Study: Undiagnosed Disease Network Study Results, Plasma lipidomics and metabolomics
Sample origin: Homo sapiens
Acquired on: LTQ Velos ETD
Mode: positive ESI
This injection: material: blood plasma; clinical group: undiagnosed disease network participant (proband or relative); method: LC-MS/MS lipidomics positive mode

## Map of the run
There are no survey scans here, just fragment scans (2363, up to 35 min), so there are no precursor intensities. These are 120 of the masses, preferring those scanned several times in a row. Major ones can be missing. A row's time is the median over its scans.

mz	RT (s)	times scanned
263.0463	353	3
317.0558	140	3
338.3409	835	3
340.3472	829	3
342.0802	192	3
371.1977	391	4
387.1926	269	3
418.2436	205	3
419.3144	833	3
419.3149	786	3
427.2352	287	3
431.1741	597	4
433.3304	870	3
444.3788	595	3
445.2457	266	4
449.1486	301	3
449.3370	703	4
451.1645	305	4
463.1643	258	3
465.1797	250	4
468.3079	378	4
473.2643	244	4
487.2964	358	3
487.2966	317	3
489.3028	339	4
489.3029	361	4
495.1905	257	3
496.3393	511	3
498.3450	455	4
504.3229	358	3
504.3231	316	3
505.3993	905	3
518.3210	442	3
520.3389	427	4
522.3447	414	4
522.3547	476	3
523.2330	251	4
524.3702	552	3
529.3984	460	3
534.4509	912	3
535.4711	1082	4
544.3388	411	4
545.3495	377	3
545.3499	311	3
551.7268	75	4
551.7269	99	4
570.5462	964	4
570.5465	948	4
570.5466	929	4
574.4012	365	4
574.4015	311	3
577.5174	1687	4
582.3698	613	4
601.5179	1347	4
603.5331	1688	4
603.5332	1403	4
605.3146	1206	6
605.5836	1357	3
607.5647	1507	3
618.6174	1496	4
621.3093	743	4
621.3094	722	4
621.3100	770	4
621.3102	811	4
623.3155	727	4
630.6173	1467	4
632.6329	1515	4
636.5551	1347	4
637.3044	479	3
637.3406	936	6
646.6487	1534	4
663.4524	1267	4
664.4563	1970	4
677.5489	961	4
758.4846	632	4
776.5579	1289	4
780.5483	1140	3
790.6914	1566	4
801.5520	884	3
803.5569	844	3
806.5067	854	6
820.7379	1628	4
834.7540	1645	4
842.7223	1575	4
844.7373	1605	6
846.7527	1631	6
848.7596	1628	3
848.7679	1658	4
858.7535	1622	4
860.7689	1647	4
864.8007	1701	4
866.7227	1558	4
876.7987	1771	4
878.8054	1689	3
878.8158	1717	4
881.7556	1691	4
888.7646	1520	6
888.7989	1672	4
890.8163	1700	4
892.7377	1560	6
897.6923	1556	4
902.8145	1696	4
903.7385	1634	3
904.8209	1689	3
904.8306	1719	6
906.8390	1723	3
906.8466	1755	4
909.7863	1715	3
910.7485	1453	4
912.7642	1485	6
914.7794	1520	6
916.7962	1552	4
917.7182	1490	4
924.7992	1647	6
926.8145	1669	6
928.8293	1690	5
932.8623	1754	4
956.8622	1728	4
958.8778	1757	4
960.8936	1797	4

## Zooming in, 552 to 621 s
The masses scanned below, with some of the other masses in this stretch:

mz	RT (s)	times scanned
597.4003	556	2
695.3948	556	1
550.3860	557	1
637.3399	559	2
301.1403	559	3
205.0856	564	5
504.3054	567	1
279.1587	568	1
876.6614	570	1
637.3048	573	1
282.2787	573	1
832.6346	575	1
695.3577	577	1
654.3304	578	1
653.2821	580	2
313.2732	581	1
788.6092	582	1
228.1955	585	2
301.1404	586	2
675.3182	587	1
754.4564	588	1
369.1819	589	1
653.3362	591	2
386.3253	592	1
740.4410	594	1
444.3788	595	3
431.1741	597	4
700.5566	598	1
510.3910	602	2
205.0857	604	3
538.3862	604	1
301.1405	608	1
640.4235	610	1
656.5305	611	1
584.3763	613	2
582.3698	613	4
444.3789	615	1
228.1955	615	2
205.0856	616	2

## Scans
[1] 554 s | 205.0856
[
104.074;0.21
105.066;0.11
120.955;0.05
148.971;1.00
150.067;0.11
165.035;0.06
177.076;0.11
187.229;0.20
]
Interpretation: Tentative composition C12H13O3+. A better scan would help confirm this. Some main peaks are unassigned, so the spectrum may be mixed.

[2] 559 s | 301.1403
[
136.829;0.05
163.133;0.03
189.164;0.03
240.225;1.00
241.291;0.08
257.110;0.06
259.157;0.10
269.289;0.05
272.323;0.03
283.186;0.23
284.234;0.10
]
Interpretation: Composition C16H22NaO4+; not identified further. Another ion of the same compound would help confirm this.

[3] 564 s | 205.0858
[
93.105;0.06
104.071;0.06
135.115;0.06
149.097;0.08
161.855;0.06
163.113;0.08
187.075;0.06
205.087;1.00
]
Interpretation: Composition C12H13O3+; not identified further. A better scan would help confirm this.

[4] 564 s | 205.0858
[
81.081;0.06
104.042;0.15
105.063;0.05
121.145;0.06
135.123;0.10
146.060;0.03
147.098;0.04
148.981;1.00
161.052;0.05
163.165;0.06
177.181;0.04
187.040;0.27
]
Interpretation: Composition C12H13O3+; not identified further. A better scan would help confirm this. Some main peaks are unassigned, so the spectrum may be mixed.

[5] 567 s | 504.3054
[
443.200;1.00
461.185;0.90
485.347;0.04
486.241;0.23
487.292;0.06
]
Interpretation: Tentative composition C23H48NNaO7P+. A better scan would help confirm this. Some main peaks are unassigned, so the spectrum may be mixed.

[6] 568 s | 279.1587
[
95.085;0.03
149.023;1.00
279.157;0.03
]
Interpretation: [M+H]+ of C16H22O4; a weak lead is Dibutyl phthalate, CCCCOC(=O)c1ccccc1C(=O)OCCCC or something close to it. (p = 0.52). Likely class: Benzene and substituted derivatives.
Peaks:
m/z 149.023 C8H5O3+
m/z 279.157 C16H23O4+ precursor

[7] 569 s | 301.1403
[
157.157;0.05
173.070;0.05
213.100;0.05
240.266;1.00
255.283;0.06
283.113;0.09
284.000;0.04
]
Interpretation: Composition C16H22NaO4+; not identified further. Another ion of the same compound would help confirm this.

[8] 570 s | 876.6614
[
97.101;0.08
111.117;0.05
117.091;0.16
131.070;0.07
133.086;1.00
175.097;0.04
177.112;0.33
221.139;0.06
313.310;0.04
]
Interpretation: Ion C44H94NO15+, likely [M+NH4]+ of C44H90O15; structure open. (p = 0.84). Likely class: Organooxygen compounds.
Peaks:
m/z 97.101 C7H13+
m/z 111.117 C8H15+
m/z 117.091 C6H13O2+
m/z 131.070 C6H11O3+
m/z 133.086 C6H13O3+
m/z 175.097 C8H15O4+
m/z 177.112 C8H17O4+
m/z 221.139 C10H21O5+
Chance of each structure for C44H90O15 [M+NH4]+:
CCCCCCCCCCCCCCCCOCCOCCOCCOCCOCCOCCOCCOCCOCCOCCOCCOCCOCCOCCO: 0.48
something else: 0.52

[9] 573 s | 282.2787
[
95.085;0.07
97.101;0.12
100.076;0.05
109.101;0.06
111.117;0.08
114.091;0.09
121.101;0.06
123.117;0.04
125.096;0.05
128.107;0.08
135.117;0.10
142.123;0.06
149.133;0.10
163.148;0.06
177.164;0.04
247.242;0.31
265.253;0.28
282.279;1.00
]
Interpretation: Tentatively the lipid FA 18:1 amide (C18H35NO, [M+H]+). (p = 0.50).
Peaks:
m/z 95.085 C7H11+
m/z 97.101 C7H13+
m/z 100.076 C5H10NO+
m/z 109.101 C8H13+
m/z 111.117 C8H15+
m/z 114.091 C6H12NO+
m/z 121.101 C9H13+
m/z 123.117 C9H15+
m/z 125.096 C8H13O+
m/z 128.107 C7H14NO+
m/z 135.117 C10H15+
m/z 142.123 C8H16NO+
m/z 149.133 C11H17+
m/z 247.242 C18H31+
m/z 265.253 C18H33O+
m/z 282.279 C18H36NO+ precursor

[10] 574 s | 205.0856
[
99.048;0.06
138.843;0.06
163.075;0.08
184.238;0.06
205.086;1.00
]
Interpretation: Ion C12H13O3+, likely [M+H]+ of C12H12O3; structure open.

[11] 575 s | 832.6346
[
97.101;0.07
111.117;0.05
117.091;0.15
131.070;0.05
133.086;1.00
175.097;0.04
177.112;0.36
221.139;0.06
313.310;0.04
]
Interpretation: [M+NH4]+ of C42H86O14; a weak lead is CCCCCCCCCCCCCCCCOCCOCCOCCOCCOCCOCCOCCOCCOCCOCCOCCOCCOCCO or something close to it. (p = 0.56). Likely class: Organooxygen compounds.
Peaks:
m/z 97.101 C7H13+
m/z 111.117 C8H15+
m/z 117.091 C6H13O2+
m/z 131.070 C6H11O3+
m/z 133.086 C6H13O3+
m/z 175.097 C8H15O4+
m/z 177.112 C8H17O4+
m/z 221.139 C10H21O5+
m/z 313.310 C20H41O2+

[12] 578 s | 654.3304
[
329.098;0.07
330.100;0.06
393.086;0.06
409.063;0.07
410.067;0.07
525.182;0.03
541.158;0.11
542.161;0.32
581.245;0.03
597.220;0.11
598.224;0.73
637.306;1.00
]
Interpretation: Tentative composition C33H54NO8P2+. The call may need more than this one scan.

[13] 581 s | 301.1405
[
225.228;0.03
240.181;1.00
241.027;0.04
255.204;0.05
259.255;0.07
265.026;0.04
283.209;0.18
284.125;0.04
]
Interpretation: Composition C16H22NaO4+; not identified further. Another ion of the same compound would help confirm this.

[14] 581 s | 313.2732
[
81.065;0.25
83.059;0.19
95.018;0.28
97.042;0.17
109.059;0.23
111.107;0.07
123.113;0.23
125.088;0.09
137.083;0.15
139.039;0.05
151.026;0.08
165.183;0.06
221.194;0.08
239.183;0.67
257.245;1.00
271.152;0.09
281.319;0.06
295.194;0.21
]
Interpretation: Tentative composition C19H37O3+. Some main peaks are unassigned, so the spectrum may be mixed.

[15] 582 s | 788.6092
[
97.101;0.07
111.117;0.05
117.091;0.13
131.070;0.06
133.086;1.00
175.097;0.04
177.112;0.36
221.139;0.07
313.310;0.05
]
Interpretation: [M+NH4]+ of C40H82O13; a weak lead is CCCCCCCCCCCCCCCCOCCOCCOCCOCCOCCOCCOCCOCCOCCOCCOCCOCCO or something close to it. (p = 0.58). Likely class: Organooxygen compounds.
Peaks:
m/z 97.101 C7H13+
m/z 111.117 C8H15+
m/z 117.091 C6H13O2+
m/z 131.070 C6H11O3+
m/z 133.086 C6H13O3+
m/z 177.112 C8H17O4+
m/z 221.139 C10H21O5+
m/z 313.310 C20H41O2+

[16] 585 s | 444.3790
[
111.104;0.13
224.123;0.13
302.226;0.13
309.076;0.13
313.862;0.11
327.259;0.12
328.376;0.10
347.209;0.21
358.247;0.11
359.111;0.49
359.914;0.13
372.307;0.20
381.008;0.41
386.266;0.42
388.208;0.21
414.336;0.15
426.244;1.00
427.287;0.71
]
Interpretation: Likely siloxane background ion. A better scan would help confirm this. (p = 0.93)

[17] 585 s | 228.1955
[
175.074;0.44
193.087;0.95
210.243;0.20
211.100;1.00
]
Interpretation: Tentative composition C13H26NO2+. A better scan would help confirm this. Some main peaks are unassigned, so the spectrum may be mixed.

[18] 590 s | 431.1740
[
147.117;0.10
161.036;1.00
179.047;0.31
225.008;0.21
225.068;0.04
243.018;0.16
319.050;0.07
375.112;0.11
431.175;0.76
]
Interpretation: Tentative composition C20H33O6P2+. (p = 0.52).
Peaks:
m/z 147.117 C11H15+
m/z 161.036 C6H10O3P+
m/z 225.008 C6H11O5P2+
m/z 243.018 C6H13O6P2+
m/z 319.050 C12H17O6P2+
m/z 375.112 C16H25O6P2+
m/z 431.175 C20H33O6P2+ precursor
Chance of each structure for C20H32O6P2 [M+H]+:
COP1OCC2(CO1)COP(Oc1ccc(C(C)(C)C)cc1C(C)(C)C)OC2 (in silico): 0.18
something else: 0.82

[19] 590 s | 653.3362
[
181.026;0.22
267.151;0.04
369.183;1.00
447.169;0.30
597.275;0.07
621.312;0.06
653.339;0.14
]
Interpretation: Candidate ion formulas, none certain: C34H55O8P2+ 0.17. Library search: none.

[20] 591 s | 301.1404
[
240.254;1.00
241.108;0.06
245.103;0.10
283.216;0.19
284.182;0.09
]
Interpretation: Composition C16H22NaO4+; not identified further. Another ion of the same compound would help confirm this.

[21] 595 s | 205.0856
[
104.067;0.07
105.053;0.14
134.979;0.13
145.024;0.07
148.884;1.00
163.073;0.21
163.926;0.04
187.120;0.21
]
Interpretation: Tentative composition C12H13O3+. A better scan would help confirm this. Some main peaks are unassigned, so the spectrum may be mixed.

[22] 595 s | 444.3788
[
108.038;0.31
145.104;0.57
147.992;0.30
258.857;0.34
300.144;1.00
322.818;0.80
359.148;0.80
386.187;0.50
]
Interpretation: Likely siloxane background ion. A better scan would help confirm this. (p = 0.93)

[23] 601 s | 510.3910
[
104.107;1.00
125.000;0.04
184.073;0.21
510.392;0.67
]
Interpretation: Probably LPC O-18:0, C26H56NO6P, as [M+H]+. (p = 0.75).
Peaks:
m/z 104.107 C5H14NO+
m/z 184.073 C5H15NO4P+
m/z 510.392 C26H57NO6P+ precursor

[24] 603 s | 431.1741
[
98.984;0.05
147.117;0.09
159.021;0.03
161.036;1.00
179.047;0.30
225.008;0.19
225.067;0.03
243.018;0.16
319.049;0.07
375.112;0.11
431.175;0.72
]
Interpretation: Tentative composition C20H33O6P2+. (p = 0.52).
Peaks:
m/z 147.117 C11H15+
m/z 161.036 C6H10O3P+
m/z 225.008 C6H11O5P2+
m/z 243.018 C6H13O6P2+
m/z 319.049 C12H17O6P2+
m/z 375.112 C16H25O6P2+
m/z 431.175 C20H33O6P2+ precursor
Chance of each structure for C20H32O6P2 [M+H]+:
COP1OCC2(CO1)COP(Oc1ccc(C(C)(C)C)cc1C(C)(C)C)OC2 (in silico): 0.18
something else: 0.82

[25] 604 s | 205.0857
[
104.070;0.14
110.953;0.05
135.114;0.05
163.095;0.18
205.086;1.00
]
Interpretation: Tentative composition C12H13O3+. A better scan would help confirm this.

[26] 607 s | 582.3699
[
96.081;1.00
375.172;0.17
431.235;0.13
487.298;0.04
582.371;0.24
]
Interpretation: By mass alone: 96.081 C6H10N+. Candidate ion formulas, none certain: C35H53NO4P+ 0.22. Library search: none.

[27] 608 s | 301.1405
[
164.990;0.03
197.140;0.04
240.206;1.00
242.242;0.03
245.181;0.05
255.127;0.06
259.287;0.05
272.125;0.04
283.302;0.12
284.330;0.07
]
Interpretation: Tentative composition C16H22NaO4+. A better scan would help confirm this.

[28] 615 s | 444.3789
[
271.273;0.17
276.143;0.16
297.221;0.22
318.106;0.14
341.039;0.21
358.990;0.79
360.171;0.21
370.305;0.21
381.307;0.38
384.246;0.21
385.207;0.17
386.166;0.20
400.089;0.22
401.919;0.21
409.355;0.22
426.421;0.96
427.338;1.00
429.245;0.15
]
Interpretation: Likely siloxane background ion. A better scan would help confirm this. (p = 0.93)

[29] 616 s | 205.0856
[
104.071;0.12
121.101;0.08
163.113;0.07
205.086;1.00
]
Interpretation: Tentative composition C12H13O3+. A better scan would help confirm this.

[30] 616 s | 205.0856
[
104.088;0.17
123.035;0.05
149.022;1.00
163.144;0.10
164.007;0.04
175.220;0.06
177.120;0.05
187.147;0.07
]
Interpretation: Composition C12H13O3+; not identified further. A better scan would help confirm this. Some main peaks are unassigned, so the spectrum may be mixed.

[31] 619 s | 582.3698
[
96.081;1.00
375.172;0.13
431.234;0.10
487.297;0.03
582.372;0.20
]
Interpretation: By mass alone: 96.081 C6H10N+. Candidate ion formulas, none certain: C35H53NO4P+ 0.24. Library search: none.

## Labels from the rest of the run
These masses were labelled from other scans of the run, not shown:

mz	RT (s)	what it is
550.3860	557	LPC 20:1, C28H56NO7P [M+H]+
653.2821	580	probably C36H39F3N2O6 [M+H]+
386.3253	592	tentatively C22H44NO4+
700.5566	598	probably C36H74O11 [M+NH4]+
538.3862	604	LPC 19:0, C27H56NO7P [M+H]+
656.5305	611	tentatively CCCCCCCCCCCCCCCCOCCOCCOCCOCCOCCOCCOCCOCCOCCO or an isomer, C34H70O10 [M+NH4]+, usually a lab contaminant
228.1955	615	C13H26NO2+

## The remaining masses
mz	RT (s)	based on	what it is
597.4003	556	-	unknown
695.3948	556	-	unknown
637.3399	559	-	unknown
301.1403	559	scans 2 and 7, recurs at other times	probably C16H22NaO4+ (perhaps background, or a peak's tail)
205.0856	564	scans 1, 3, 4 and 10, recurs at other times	probably C12H12O3 [M+H]+ (perhaps background, or a peak's tail)
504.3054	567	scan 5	tentatively C23H48NNaO7P+ (the spectrum may be mixed)
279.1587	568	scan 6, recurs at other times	tentatively Dibutyl phthalate or an isomer, C16H22O4 [M+H]+, usually a lab contaminant (perhaps background, or a peak's tail)
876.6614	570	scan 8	probably C44H90O15 [M+NH4]+
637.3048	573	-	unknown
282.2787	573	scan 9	tentatively FA 18:1 amide, C18H35NO [M+H]+, usually a lab contaminant
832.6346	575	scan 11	tentatively CCCCCCCCCCCCCCCCOCCOCCOCCOCCOCCOCCOCCOCCOCCOCCOCCOCCOCCO or an isomer, C42H86O14 [M+NH4]+, usually a lab contaminant
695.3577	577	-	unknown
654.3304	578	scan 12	tentatively C33H54NO8P2+
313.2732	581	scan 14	tentatively C19H37O3+ (the spectrum may be mixed)
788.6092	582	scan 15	tentatively CCCCCCCCCCCCCCCCOCCOCCOCCOCCOCCOCCOCCOCCOCCOCCOCCOCCO or an isomer, C40H82O13 [M+NH4]+, usually a lab contaminant
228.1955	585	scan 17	tentatively C13H26NO2+ (the spectrum may be mixed)
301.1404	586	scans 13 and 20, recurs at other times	probably C16H22NaO4+ (perhaps background, or a peak's tail)
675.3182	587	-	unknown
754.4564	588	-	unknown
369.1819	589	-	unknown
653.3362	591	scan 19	unknown
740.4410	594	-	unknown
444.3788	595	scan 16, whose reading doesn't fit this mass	unknown
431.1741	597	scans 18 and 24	tentatively C20H33O6P2+
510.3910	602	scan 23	likely LPC O-18:0, C26H56NO6P [M+H]+
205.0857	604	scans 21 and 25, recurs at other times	tentatively C12H13O3+ (the spectrum may be mixed) (perhaps background, or a peak's tail)
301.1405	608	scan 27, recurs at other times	tentatively C16H22NaO4+ (perhaps background, or a peak's tail)
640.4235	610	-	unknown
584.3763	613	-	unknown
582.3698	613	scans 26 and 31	unknown
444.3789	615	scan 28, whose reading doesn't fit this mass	unknown
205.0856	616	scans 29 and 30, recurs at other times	tentatively C12H13O3+ (perhaps background, or a peak's tail)